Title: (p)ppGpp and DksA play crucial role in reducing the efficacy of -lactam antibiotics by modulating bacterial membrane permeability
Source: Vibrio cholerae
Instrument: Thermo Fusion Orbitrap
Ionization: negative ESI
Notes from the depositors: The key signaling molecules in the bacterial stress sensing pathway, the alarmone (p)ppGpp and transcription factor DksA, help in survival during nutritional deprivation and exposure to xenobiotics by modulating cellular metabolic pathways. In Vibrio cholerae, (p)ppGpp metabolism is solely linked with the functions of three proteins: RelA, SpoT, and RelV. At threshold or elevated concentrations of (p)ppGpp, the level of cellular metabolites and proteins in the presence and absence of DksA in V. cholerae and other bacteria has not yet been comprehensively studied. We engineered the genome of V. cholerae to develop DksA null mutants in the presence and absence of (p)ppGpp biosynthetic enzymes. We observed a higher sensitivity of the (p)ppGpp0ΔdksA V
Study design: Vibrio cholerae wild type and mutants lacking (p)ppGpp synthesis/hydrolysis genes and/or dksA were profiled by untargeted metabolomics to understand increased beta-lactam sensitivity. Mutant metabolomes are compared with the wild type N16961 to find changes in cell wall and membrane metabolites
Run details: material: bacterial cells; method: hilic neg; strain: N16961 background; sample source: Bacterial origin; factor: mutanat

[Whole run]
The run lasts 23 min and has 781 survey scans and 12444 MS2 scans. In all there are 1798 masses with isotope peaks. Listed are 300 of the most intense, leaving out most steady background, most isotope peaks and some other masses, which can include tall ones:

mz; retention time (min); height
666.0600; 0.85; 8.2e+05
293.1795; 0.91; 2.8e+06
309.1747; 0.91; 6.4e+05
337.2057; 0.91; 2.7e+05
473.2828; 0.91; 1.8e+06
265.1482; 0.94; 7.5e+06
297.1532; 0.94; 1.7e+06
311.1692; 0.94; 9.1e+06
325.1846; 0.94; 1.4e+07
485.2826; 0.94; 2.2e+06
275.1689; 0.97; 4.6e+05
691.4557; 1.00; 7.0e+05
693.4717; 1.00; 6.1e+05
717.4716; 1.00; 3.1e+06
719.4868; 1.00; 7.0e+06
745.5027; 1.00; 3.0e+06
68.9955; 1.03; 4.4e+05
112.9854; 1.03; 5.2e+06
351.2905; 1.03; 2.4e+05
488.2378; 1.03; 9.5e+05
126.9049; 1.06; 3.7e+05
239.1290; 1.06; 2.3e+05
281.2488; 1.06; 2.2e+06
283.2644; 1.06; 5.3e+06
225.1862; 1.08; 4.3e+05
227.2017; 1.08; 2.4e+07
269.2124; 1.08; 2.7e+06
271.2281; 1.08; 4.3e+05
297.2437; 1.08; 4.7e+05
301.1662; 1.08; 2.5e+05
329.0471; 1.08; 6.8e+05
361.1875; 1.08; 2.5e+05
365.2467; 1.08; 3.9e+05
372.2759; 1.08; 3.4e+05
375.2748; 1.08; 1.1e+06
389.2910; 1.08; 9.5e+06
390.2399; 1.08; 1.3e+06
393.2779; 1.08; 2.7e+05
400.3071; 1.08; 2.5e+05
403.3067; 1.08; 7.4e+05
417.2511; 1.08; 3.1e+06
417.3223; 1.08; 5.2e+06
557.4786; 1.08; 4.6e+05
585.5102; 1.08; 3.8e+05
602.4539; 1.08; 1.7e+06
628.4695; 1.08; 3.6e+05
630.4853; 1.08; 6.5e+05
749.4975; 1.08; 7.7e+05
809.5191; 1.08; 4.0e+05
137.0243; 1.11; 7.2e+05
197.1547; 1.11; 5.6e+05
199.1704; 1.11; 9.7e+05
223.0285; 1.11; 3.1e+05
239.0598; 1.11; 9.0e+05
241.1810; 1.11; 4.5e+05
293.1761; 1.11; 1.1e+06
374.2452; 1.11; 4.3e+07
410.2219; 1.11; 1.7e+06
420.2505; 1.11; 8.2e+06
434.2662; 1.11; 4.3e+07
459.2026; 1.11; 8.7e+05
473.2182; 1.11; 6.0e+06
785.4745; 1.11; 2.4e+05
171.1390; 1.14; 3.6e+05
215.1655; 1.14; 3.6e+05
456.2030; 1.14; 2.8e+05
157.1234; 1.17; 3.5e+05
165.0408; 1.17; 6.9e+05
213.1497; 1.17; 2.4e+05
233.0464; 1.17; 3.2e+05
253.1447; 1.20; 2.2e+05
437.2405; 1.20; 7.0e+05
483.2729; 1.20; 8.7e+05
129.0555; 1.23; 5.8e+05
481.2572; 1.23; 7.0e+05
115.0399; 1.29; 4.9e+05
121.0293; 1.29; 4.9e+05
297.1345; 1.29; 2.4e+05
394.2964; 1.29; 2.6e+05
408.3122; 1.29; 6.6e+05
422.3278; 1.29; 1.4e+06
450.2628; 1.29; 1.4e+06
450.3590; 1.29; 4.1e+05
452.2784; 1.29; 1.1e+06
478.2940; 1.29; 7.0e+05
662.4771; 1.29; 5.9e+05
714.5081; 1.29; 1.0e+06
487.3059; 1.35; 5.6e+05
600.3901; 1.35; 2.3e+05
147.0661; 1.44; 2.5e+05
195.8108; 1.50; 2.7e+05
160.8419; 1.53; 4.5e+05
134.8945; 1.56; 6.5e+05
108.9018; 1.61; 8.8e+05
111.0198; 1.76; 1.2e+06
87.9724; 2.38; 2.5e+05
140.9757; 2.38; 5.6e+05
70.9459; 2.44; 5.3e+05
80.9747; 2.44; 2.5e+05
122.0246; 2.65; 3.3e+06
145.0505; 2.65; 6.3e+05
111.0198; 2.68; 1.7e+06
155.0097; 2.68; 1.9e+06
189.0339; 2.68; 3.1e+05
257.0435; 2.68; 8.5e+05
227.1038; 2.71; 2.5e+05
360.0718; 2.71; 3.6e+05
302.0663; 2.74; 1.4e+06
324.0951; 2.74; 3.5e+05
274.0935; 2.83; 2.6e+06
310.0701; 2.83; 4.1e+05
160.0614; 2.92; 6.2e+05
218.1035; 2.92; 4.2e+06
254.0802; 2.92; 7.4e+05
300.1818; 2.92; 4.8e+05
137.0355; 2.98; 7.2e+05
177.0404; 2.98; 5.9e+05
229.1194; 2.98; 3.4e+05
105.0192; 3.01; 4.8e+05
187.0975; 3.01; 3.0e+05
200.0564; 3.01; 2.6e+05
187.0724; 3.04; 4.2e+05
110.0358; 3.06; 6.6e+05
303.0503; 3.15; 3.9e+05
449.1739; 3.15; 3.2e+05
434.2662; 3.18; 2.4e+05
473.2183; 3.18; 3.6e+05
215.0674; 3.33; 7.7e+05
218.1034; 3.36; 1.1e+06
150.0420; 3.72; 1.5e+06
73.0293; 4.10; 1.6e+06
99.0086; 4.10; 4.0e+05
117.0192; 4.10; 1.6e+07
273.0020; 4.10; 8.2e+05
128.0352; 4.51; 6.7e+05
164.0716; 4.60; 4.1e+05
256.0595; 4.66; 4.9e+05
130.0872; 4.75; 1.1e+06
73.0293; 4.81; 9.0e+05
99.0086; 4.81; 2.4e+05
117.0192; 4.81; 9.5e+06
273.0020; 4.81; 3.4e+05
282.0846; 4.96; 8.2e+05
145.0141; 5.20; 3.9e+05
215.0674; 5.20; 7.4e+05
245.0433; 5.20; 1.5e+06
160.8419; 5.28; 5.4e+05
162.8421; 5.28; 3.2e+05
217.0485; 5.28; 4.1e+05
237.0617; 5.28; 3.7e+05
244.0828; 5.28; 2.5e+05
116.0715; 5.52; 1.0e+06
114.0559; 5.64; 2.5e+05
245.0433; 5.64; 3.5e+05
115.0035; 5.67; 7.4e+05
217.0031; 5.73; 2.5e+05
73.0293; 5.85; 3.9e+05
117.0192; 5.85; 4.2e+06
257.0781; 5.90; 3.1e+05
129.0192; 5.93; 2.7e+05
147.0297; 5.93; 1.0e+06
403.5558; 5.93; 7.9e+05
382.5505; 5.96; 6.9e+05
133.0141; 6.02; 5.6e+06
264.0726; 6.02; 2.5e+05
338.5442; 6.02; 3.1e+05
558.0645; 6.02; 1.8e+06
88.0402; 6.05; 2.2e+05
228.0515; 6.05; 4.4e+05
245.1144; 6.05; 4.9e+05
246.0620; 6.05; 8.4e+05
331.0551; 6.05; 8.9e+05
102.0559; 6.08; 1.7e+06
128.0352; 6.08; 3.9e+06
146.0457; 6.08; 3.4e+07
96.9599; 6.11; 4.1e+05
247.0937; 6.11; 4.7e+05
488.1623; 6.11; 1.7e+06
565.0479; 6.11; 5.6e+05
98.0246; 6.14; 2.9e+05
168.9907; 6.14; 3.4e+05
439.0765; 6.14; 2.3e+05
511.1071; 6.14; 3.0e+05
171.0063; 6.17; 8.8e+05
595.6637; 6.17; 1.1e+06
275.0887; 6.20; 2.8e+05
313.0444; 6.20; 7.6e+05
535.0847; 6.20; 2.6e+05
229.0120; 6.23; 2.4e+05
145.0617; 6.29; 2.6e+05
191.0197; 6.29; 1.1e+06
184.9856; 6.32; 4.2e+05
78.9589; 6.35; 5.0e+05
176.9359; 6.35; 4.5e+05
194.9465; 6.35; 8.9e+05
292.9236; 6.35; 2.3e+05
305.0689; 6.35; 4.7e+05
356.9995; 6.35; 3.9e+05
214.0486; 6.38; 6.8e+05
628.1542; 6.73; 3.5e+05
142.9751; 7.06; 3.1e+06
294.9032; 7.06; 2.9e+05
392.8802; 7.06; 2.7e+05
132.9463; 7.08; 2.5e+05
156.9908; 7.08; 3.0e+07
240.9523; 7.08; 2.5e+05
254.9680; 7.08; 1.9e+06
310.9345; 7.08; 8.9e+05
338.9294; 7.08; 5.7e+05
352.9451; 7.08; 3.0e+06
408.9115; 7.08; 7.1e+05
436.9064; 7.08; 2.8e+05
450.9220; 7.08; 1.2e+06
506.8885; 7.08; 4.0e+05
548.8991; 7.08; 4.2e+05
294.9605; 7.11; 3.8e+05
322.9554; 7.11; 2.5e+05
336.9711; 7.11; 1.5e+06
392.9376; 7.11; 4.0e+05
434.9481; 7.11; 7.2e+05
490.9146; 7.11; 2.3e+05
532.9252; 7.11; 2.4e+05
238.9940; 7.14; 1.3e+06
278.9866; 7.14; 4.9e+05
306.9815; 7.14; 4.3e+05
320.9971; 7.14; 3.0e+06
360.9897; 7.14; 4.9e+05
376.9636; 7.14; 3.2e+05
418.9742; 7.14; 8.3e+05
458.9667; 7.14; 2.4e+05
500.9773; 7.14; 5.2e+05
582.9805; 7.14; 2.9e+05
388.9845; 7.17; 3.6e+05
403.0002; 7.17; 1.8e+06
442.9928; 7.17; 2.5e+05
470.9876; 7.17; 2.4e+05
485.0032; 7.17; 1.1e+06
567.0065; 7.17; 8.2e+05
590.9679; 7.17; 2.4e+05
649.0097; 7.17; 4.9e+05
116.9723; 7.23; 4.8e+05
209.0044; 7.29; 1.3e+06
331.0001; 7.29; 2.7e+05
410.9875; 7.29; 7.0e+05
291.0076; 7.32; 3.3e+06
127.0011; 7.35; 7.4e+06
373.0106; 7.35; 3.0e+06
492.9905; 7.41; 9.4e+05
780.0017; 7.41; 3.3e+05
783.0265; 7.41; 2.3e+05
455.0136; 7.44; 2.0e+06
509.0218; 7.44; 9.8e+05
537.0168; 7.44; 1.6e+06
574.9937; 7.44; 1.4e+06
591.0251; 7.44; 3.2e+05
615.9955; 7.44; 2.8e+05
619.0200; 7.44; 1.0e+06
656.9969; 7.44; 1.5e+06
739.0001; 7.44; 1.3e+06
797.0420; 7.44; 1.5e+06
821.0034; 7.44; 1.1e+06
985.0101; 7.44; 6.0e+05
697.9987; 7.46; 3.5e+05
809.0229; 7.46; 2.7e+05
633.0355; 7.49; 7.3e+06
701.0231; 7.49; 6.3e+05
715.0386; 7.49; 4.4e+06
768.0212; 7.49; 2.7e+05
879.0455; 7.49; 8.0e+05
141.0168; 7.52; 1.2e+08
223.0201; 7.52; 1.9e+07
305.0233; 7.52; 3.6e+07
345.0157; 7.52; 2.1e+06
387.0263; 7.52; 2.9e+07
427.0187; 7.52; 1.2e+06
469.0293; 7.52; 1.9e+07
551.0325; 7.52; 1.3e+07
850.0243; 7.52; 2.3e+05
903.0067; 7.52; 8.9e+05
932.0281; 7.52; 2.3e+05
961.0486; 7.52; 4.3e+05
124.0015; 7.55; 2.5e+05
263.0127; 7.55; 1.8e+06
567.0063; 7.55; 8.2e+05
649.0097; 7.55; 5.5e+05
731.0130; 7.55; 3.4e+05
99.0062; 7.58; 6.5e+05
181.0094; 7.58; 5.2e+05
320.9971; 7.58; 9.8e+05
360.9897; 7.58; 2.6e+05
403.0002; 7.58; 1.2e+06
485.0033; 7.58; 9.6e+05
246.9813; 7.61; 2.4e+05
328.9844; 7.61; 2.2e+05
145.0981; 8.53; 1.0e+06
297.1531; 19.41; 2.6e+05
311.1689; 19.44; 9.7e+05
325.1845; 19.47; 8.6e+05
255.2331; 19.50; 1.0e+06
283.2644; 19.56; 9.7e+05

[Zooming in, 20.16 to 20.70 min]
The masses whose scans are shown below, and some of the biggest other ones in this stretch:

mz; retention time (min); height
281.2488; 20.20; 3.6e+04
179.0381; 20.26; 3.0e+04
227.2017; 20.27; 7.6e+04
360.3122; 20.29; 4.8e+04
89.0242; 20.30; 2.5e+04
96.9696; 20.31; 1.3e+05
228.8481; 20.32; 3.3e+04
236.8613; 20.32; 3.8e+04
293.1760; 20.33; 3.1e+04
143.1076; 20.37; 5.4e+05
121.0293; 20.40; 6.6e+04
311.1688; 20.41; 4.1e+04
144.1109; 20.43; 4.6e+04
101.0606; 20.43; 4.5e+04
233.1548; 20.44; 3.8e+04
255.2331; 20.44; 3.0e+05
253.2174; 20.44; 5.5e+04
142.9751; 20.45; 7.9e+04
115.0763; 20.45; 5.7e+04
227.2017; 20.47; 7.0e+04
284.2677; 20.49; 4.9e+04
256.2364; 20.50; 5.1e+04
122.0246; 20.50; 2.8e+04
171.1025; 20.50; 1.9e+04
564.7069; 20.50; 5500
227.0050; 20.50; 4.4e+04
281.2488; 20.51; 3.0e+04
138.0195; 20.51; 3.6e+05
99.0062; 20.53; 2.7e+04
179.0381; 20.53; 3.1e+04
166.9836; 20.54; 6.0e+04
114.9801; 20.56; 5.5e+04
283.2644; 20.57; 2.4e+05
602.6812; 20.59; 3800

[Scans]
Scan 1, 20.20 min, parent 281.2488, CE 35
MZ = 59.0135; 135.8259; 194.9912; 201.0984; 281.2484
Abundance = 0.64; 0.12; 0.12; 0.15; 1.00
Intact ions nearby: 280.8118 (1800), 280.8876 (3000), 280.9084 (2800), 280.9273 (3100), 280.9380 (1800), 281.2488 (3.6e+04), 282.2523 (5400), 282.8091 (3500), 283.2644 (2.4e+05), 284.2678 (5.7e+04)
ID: Ion formula C18H33O2-; adduct and structure open.
Annotated peaks: 59.0135 = C2H3O2- | 281.2484 = C18H33O2- (precursor)
Structure candidates for C18H34O2 [M-H]-, most likely first: 11E-Hexadecenyl acetate, CCCCC=CCCCCCCCCCCOC(C)=O 0.09 | 7-Hexadecenyl acetate, CCCCCCCCC=CCCCCCCOC(C)=O 0.06 | 9E-hexadecenyl acetate, CCCCCCC=CCCCCCCCCOC(C)=O 0.03 | something else 0.82

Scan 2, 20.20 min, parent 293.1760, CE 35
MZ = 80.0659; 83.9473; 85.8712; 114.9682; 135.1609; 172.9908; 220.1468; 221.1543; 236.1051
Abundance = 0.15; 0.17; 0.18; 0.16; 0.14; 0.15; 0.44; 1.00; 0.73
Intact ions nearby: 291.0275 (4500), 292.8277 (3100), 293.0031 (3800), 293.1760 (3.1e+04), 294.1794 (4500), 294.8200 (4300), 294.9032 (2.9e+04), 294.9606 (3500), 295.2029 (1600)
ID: Ion formula C17H25O4-; adduct and structure open.
Annotated peaks: 220.1468 = C14H20O2-• | 221.1543 = C14H21O2- | 236.1051 = C13H16O4-•

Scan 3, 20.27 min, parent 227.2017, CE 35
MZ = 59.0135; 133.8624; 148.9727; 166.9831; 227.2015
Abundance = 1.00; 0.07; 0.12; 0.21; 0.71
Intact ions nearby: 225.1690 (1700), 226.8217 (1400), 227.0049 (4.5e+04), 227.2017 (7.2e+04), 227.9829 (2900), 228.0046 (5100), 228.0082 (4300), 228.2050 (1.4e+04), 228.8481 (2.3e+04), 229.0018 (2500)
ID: Ion formula C14H27O2-; adduct and structure open. Class: Fatty Acyls.
Annotated peaks: 59.0135 = C2H3O2- | 227.2015 = C14H27O2- (precursor)

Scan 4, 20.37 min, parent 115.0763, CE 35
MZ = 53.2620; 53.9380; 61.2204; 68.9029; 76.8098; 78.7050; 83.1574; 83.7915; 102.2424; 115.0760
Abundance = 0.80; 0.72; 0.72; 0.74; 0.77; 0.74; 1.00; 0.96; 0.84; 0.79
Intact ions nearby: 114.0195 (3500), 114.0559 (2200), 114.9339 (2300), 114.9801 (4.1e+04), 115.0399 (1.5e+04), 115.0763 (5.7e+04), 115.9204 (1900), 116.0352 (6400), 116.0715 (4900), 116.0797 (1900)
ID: Best ion formula, uncertain: C6H11O2-. This scan alone may not settle the call. Some main peaks are unassigned, so the spectrum may be mixed. The spectrum may be mixed.

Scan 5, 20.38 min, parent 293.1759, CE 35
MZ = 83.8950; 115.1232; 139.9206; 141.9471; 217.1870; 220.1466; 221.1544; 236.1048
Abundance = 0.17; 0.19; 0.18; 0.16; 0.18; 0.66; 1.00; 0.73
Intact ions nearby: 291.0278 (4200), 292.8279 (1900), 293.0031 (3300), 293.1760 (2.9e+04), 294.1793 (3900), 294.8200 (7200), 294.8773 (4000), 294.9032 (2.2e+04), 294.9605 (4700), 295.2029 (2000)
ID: Ion formula C17H25O4-; adduct and structure open.
Annotated peaks: 220.1466 = C14H20O2-• | 221.1544 = C14H21O2- | 236.1048 = C13H16O4-•

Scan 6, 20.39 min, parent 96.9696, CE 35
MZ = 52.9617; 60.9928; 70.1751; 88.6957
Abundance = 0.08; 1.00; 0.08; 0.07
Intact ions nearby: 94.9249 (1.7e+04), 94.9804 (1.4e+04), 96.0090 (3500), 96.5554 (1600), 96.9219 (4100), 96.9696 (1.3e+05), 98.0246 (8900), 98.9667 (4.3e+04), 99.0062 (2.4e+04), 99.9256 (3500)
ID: Best ion formula, uncertain: CH2ClO3-. This scan alone may not settle the call.
Annotated peaks: 60.9928 = CHO3-
Structure candidates, most likely first: chloromethanetriol, OC(O)(O)Cl as [M-H]- 0.15 | Carbonic acid, O=C(O)O as [M+Cl]- 0.14 | something else 0.71

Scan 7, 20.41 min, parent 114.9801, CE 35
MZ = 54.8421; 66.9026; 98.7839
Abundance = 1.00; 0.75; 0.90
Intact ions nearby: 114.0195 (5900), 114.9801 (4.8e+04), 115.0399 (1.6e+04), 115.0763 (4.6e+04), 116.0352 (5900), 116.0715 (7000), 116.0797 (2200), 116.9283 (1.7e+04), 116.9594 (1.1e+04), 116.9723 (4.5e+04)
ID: Best ion formula, uncertain: CH4ClO4-. Another ion of the same compound would help confirm this. Some main peaks are unassigned, so the spectrum may be mixed. The spectrum may be mixed.

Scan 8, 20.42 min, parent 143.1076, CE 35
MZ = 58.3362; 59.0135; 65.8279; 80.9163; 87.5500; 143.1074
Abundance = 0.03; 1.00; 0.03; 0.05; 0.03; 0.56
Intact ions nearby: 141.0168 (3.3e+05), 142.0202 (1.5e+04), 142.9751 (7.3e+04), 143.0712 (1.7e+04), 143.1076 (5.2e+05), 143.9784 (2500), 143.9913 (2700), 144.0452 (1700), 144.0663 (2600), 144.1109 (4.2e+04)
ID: Ion C8H15O2-, likely [M-H]- of C8H16O2; structure open.
Annotated peaks: 59.0135 = C2H3O2- | 143.1074 = C8H15O2- (precursor)
Structure candidates for C8H16O2 [M-H]-, most likely first: octanoate, CCCCCCCC(=O)O 0.27 | Hexyl acetate, CCCCCCOC(C)=O 0.06 | something else 0.67

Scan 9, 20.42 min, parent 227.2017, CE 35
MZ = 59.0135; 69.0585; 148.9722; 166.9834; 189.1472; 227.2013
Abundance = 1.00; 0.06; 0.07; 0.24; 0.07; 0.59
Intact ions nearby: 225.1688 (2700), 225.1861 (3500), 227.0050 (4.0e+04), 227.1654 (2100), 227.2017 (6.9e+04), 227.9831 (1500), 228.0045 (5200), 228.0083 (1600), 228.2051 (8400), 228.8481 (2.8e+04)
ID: Ion formula C14H27O2-; adduct and structure open. Class: Fatty Acyls.
Annotated peaks: 59.0135 = C2H3O2- | 227.2013 = C14H27O2- (precursor)

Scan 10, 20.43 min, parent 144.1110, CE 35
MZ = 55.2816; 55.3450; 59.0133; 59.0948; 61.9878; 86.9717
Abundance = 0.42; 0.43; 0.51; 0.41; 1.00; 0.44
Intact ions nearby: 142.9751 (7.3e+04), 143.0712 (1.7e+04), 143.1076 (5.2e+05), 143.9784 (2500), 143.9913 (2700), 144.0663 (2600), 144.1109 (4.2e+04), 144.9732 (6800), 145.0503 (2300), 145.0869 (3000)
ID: Best ion formula, uncertain: C8H15O2-. What was isolated is the M+1 isotope of that ion.

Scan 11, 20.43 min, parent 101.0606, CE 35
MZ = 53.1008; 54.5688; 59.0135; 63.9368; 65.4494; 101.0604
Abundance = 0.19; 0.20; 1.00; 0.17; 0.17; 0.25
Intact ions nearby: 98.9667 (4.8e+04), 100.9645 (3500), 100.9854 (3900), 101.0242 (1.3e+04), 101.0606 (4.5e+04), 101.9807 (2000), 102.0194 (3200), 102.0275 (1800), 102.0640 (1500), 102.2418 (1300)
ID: Ion C5H9O2-, likely [M-H]- of C5H10O2; structure open. This scan alone may not settle the call.
Annotated peaks: 59.0135 = C2H3O2- | 101.0604 = C5H9O2- (precursor)

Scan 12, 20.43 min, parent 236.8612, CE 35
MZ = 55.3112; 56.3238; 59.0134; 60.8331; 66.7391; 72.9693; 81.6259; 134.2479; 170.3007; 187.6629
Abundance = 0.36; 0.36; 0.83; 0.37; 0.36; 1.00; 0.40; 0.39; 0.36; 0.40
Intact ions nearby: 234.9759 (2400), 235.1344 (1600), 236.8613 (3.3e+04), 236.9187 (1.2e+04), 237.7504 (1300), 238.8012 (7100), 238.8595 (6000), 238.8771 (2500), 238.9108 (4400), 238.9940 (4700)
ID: Likely inorganic or metal-containing ion. This scan alone may not settle the call.

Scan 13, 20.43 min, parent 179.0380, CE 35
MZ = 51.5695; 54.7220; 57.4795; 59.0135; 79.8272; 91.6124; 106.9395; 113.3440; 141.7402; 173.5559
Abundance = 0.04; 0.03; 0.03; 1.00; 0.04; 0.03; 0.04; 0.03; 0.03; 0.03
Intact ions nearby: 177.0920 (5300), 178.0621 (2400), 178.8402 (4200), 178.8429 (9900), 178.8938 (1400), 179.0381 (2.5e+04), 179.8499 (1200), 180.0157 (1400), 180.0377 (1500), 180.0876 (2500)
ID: Best ion formula, uncertain: C6H11O4S-.
Annotated peaks: 59.0135 = C2H3O2-

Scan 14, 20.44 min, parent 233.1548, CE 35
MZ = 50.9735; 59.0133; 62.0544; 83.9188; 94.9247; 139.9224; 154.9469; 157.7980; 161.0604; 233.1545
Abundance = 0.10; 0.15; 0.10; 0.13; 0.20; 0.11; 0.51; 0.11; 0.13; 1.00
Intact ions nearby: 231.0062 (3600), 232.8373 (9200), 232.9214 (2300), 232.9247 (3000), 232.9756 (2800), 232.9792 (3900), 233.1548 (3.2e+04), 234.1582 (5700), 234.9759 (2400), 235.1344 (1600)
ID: Best ion formula, uncertain: C15H21O2-. Some main peaks are unassigned, so the spectrum may be mixed.

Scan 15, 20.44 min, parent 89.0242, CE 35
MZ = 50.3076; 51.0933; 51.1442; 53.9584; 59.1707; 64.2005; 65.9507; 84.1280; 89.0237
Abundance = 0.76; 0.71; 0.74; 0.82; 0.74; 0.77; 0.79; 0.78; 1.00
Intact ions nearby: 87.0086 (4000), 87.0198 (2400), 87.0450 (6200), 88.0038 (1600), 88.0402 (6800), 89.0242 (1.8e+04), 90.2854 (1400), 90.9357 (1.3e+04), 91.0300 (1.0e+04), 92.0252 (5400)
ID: Ion formula C3H5O3-; adduct and structure open. Possibly formed in the source. Some main peaks are unassigned, so the spectrum may be mixed.

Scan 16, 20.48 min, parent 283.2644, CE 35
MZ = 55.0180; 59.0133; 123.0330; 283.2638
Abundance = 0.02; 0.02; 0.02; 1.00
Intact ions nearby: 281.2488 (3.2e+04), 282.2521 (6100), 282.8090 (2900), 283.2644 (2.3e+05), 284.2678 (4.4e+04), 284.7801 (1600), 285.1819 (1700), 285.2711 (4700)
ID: Ion formula C18H35O2-; adduct and structure open.
Annotated peaks: 55.0180 = C3H3O- | 59.0133 = C2H3O2- | 283.2638 = C18H35O2- (precursor)
Structure candidates for C18H36O2 [M-H]-, most likely first: Palmityl acetate, CCCCCCCCCCCCCCCCOC(C)=O 0.25 | something else 0.75

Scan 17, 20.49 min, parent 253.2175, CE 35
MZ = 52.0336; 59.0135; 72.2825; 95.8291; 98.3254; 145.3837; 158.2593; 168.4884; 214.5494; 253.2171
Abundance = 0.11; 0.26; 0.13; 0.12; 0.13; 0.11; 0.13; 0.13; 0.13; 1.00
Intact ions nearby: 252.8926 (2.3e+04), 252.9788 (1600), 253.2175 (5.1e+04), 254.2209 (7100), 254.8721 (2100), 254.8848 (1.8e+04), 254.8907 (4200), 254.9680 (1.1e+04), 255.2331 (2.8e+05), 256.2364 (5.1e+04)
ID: Best ion formula, uncertain: C16H29O2-. This scan alone may not settle the call. Some main peaks are unassigned, so the spectrum may be mixed.

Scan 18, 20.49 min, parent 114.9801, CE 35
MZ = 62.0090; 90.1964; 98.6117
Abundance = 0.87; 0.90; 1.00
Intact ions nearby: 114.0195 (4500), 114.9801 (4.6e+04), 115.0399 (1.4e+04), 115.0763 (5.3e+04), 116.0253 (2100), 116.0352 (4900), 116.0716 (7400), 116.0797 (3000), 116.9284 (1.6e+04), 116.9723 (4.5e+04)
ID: Best ion formula, uncertain: CH4ClO4-. Another ion of the same compound would help confirm this. Some main peaks are unassigned, so the spectrum may be mixed. The spectrum may be mixed.

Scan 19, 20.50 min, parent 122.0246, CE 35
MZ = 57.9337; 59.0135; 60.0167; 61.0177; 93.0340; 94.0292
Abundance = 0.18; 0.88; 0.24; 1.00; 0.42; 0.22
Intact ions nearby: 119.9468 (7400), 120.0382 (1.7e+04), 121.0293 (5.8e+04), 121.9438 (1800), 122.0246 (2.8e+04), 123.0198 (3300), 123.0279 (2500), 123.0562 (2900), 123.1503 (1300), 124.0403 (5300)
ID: Ion C6H4NO2-, likely [M-H]- of C6H5NO2; structure open.

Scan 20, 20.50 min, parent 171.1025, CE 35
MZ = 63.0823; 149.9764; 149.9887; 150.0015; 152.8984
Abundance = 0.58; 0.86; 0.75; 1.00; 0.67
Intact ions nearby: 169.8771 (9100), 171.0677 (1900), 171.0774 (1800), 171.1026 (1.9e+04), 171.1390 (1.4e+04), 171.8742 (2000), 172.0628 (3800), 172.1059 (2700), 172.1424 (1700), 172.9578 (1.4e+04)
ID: Best ion formula, uncertain: C9H15O3-. This scan alone may not settle the call. Some main peaks are unassigned, so the spectrum may be mixed.

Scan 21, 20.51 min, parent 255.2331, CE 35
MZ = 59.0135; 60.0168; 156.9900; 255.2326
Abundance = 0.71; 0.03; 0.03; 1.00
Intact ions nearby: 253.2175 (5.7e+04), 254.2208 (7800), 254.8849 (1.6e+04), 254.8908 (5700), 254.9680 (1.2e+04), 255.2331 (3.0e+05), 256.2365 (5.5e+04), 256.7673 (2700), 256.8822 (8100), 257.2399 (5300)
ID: Ion C16H31O2-, likely [M-H]- of C16H32O2; structure open. Class: Fatty Acyls.
Annotated peaks: 59.0135 = C2H3O2- | 255.2326 = C16H31O2- (precursor)

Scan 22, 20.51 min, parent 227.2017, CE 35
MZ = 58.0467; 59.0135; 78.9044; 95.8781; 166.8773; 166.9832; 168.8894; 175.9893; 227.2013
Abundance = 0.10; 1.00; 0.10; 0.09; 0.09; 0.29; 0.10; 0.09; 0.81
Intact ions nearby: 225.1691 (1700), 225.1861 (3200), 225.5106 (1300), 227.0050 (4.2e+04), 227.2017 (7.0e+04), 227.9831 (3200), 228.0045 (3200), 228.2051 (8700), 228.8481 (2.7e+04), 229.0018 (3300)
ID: Ion formula C14H27O2-; adduct and structure open.
Annotated peaks: 59.0135 = C2H3O2- | 227.2013 = C14H27O2- (precursor)

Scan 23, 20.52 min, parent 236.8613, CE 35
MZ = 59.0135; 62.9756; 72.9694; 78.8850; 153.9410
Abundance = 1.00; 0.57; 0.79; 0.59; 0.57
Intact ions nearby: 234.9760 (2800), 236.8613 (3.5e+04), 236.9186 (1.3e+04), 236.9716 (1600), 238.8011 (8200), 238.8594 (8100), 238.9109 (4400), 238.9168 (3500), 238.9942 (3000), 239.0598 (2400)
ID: Likely inorganic or metal-containing ion.

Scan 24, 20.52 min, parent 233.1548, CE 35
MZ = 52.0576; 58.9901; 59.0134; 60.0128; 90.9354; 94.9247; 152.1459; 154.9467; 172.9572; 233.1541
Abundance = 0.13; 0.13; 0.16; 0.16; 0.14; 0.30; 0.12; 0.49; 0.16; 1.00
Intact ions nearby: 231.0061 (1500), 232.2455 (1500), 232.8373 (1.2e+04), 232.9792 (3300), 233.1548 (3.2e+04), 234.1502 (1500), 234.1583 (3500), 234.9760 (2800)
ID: Best ion formula, uncertain: C15H21O2-. This scan alone may not settle the call. Some main peaks are unassigned, so the spectrum may be mixed.

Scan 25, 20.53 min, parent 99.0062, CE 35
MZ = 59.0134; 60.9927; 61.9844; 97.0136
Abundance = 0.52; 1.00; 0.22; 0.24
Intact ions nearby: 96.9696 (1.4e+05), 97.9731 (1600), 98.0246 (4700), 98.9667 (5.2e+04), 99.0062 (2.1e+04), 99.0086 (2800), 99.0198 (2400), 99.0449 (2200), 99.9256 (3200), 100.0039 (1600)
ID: Likely salt cluster ion: C2H4O3Na-. This scan alone may not settle the call. The spectrum may be mixed.

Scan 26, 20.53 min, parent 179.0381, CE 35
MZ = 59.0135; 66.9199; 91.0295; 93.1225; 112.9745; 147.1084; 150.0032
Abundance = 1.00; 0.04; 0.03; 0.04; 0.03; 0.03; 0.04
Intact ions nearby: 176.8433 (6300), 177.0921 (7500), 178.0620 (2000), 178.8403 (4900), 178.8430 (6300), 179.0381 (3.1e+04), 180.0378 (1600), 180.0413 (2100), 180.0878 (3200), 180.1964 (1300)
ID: Ion C6H11O4S-, likely [M-H]- of C6H12O4S; structure open. This scan alone may not settle the call.
Annotated peaks: 59.0135 = C2H3O2-

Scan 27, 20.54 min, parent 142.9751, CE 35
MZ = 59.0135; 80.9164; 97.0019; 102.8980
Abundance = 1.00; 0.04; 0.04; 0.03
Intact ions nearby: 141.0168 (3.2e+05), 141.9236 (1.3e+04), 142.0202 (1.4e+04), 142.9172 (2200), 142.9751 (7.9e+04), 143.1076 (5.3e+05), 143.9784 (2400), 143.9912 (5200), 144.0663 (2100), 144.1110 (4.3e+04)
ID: Best ion formula, uncertain: C2H4ClO5-. Another ion of the same compound would help confirm this. The spectrum may be mixed.

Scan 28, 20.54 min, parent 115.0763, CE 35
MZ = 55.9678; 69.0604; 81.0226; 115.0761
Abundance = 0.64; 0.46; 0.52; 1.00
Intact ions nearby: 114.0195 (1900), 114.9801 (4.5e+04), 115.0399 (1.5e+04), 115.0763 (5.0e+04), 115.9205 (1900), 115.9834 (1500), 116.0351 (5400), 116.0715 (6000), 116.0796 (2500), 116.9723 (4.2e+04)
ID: Best ion formula, uncertain: C6H11O2-. This scan alone may not settle the call. Some main peaks are unassigned, so the spectrum may be mixed. The spectrum may be mixed.

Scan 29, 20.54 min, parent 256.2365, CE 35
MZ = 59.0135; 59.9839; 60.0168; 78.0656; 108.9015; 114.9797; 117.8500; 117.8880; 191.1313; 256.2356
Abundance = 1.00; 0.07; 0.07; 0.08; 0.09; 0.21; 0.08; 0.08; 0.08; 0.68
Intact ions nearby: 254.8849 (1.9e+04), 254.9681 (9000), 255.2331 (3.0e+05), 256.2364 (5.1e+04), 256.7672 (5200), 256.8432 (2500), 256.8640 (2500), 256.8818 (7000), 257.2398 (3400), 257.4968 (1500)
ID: Ion C16H31O2-, likely [M-H]- of C16H32O2; structure open. Class: Fatty Acyls. What was isolated is the M+1 isotope of that ion.

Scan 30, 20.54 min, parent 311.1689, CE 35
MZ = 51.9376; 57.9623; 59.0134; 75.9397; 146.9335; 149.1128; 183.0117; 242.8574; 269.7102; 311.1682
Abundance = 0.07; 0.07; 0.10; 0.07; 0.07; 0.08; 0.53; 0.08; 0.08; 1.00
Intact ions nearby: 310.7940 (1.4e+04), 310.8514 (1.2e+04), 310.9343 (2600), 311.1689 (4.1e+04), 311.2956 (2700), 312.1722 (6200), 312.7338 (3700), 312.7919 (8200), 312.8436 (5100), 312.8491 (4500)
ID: Best ion formula, uncertain: C17H27O3S-.
Annotated peaks: 59.0134 = C2H3O2- | 183.0117 = C8H7O3S- | 311.1682 = C17H27O3S- (precursor)
Structure candidates for C17H28O3S [M-H]-, most likely first: 4-undecan-3-ylbenzenesulfonic acid, CCCCCCCCC(CC)c1ccc(S(=O)(=O)O)cc1 0.10 | C11-LAS, CCCCCCC(CCCC)c1ccc(S(=O)(=O)O)cc1 0.05 | 4-undecylbenzenesulfonic acid, CCCCCCCCCCCc1ccc(S(=O)(=O)O)cc1 0.04 | something else 0.81

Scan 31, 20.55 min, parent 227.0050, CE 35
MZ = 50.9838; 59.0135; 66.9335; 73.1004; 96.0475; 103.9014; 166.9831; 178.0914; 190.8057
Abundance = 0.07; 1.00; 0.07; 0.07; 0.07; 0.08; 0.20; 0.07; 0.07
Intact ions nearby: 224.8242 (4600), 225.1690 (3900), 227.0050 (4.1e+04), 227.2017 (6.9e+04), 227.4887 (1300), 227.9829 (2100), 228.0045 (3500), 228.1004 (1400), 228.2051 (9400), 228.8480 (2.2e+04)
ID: Best ion formula, uncertain: C6H11O5S2-. This scan alone may not settle the call. The spectrum may be mixed.
Annotated peaks: 59.0135 = C2H3O2- | 166.9831 = C4H7O3S2-

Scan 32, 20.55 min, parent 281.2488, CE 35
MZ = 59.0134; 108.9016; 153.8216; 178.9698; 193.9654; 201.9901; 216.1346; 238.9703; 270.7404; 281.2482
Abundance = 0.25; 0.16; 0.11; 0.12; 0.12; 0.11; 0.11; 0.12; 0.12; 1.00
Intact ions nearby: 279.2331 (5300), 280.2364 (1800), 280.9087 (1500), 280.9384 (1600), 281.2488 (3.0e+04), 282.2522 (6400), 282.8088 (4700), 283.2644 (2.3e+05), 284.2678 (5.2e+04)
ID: Best ion formula, uncertain: C18H33O2-. This scan alone may not settle the call. Some main peaks are unassigned, so the spectrum may be mixed.

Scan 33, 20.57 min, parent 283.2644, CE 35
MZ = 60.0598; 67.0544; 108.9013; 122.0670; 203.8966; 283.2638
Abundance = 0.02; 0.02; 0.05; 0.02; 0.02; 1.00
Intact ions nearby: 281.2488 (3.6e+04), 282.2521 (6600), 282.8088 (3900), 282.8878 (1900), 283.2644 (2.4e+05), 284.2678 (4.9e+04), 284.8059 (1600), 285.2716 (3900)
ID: Best ion formula, uncertain: C18H35O2-.

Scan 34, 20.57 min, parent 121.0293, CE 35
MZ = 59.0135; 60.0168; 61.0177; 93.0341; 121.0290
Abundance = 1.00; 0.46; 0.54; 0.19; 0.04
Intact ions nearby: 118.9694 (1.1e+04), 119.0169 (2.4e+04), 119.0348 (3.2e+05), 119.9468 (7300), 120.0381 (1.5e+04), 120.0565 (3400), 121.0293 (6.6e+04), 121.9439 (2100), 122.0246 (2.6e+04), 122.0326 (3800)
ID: Ion C7H5O2-, likely [M-H]- of C7H6O2; structure open.

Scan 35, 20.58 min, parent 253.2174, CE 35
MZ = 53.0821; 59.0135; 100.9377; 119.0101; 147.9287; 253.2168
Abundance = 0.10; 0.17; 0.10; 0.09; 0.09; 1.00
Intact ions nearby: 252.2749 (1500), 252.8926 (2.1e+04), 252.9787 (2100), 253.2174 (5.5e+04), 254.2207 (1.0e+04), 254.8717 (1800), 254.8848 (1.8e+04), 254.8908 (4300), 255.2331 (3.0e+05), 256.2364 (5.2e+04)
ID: Ion C16H29O2-, likely [M-H]- of C16H30O2; structure open.

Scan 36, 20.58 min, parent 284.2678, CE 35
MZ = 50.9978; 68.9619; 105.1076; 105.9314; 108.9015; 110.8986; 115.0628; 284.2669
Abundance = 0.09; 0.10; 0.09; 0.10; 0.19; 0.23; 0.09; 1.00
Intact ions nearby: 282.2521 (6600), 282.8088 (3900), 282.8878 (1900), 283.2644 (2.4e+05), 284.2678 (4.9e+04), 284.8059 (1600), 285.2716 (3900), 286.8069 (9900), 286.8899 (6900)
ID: Best ion formula, uncertain: C18H35O2-. What was isolated is the M+1 isotope of that ion.

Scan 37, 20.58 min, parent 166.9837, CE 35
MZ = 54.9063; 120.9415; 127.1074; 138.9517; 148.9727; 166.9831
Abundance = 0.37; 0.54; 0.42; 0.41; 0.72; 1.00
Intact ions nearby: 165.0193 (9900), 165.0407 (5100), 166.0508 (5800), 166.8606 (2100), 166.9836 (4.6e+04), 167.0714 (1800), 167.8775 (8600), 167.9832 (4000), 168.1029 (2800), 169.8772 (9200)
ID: Likely inorganic or metal-containing ion.

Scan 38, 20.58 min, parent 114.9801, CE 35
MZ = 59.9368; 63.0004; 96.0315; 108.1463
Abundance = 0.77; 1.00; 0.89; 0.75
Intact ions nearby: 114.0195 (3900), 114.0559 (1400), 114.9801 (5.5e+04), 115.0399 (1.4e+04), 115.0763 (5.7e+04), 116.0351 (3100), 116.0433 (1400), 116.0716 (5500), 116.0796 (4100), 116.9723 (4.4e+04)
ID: Best ion formula, uncertain: CH4ClO4-. Another ion of the same compound would help confirm this. Some main peaks are unassigned, so the spectrum may be mixed. The spectrum may be mixed.

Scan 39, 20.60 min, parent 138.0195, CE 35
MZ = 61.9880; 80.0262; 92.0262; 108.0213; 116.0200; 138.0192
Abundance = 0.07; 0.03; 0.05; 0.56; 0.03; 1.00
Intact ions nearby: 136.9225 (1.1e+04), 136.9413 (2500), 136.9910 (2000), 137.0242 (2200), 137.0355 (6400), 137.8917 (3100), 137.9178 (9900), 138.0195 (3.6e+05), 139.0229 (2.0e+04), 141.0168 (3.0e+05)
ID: Ion formula C6H4NO3-; adduct and structure open.

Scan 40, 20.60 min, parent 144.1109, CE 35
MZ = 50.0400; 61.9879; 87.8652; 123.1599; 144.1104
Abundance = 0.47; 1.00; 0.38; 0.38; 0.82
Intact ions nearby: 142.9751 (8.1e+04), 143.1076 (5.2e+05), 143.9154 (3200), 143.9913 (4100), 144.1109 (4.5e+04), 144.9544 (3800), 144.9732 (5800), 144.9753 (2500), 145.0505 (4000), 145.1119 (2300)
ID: Best ion formula, uncertain: C8H15O2-. What was isolated is the M+1 isotope of that ion.

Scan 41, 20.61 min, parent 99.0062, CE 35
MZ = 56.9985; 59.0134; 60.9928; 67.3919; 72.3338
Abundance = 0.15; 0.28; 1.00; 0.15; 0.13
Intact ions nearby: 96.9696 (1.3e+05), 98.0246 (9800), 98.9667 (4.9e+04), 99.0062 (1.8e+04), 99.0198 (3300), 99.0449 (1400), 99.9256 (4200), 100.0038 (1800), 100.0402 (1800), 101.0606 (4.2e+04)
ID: Likely salt cluster ion: C2H4O3Na-. This scan alone may not settle the call. The spectrum may be mixed.

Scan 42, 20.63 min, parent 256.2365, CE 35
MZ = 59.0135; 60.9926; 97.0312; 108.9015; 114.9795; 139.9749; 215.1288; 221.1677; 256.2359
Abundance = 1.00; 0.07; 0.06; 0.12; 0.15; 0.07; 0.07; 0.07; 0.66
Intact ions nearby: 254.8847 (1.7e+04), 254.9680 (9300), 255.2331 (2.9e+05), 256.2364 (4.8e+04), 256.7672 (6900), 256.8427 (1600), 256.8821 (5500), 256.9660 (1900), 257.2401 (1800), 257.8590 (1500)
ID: Ion formula C16H31O2-; adduct and structure open. What was isolated is the M+1 isotope of that ion.

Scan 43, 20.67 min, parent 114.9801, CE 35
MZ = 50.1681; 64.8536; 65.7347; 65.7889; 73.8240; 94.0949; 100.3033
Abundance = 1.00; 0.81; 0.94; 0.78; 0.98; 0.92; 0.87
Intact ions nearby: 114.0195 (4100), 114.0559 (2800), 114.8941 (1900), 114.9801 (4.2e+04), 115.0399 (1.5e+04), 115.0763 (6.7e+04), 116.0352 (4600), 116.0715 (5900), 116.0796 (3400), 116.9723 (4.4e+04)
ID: Best ion formula, uncertain: CH4ClO4-. Another ion of the same compound would help confirm this. Some main peaks are unassigned, so the spectrum may be mixed. The spectrum may be mixed.

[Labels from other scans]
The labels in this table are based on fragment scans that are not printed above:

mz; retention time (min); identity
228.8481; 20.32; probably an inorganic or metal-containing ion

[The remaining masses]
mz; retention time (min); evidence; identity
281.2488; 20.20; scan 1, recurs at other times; C18H33O2- (perhaps background, or a peak's tail)
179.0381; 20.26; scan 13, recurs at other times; tentatively C6H11O4S- (perhaps background, or a peak's tail)
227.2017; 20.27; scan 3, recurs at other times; C14H27O2- (perhaps background, or a peak's tail)
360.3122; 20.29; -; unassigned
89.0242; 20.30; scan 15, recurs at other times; probably C3H5O3- (the spectrum may be mixed) (perhaps background, or a peak's tail)
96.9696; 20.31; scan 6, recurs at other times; tentatively CH2ClO3- (perhaps background, or a peak's tail)
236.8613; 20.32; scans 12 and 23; probably an inorganic or metal-containing ion
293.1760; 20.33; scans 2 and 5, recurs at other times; C17H25O4- (perhaps background, or a peak's tail)
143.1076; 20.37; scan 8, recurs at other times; probably C8H16O2 [M-H]- (perhaps background, or a peak's tail)
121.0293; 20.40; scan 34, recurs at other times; probably C7H6O2 [M-H]- (perhaps background, or a peak's tail)
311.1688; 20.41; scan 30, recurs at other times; tentatively C17H27O3S- (perhaps background, or a peak's tail)
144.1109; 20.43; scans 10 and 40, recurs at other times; perhaps an isotope peak of C8H15O2- (perhaps background, or a peak's tail)
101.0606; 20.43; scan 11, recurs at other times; probably C5H10O2 [M-H]- (perhaps background, or a peak's tail)
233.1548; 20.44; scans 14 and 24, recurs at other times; tentatively C15H21O2- (the spectrum may be mixed) (perhaps background, or a peak's tail)
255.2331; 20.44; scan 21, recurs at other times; probably C16H32O2 [M-H]- (perhaps background, or a peak's tail)
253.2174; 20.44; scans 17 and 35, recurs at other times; probably C16H30O2 [M-H]- (perhaps background, or a peak's tail)
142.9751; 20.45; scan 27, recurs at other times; tentatively C2H4ClO5- (the spectrum may be mixed) (perhaps background, or a peak's tail)
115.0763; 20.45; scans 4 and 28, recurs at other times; tentatively C6H11O2- (the spectrum may be mixed) (perhaps background, or a peak's tail)
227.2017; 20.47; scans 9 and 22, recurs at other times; C14H27O2- (perhaps background, or a peak's tail)
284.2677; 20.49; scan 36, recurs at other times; perhaps an isotope peak of C18H35O2- (perhaps background, or a peak's tail)
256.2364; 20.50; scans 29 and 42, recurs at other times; perhaps an isotope peak of C16H31O2- (perhaps background, or a peak's tail)
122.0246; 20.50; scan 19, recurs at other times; probably C6H5NO2 [M-H]- (perhaps background, or a peak's tail)
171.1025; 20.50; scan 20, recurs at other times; tentatively C9H15O3- (the spectrum may be mixed) (perhaps background, or a peak's tail)
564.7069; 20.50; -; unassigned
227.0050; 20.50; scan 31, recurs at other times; tentatively C6H11O5S2- (the spectrum may be mixed) (perhaps background, or a peak's tail)
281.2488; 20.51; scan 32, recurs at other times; tentatively C18H33O2- (the spectrum may be mixed) (perhaps background, or a peak's tail)
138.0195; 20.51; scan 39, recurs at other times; probably C6H4NO3- (perhaps background, or a peak's tail)
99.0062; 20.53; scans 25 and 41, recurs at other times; probably a salt cluster ion (perhaps background, or a peak's tail)
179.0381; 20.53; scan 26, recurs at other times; probably C6H12O4S [M-H]- (perhaps background, or a peak's tail)
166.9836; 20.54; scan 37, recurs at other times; probably an inorganic or metal-containing ion (perhaps background, or a peak's tail)
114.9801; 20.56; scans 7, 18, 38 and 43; tentatively CH4ClO4- (the spectrum may be mixed)
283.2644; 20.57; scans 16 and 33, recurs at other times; C18H35O2- (perhaps background, or a peak's tail)
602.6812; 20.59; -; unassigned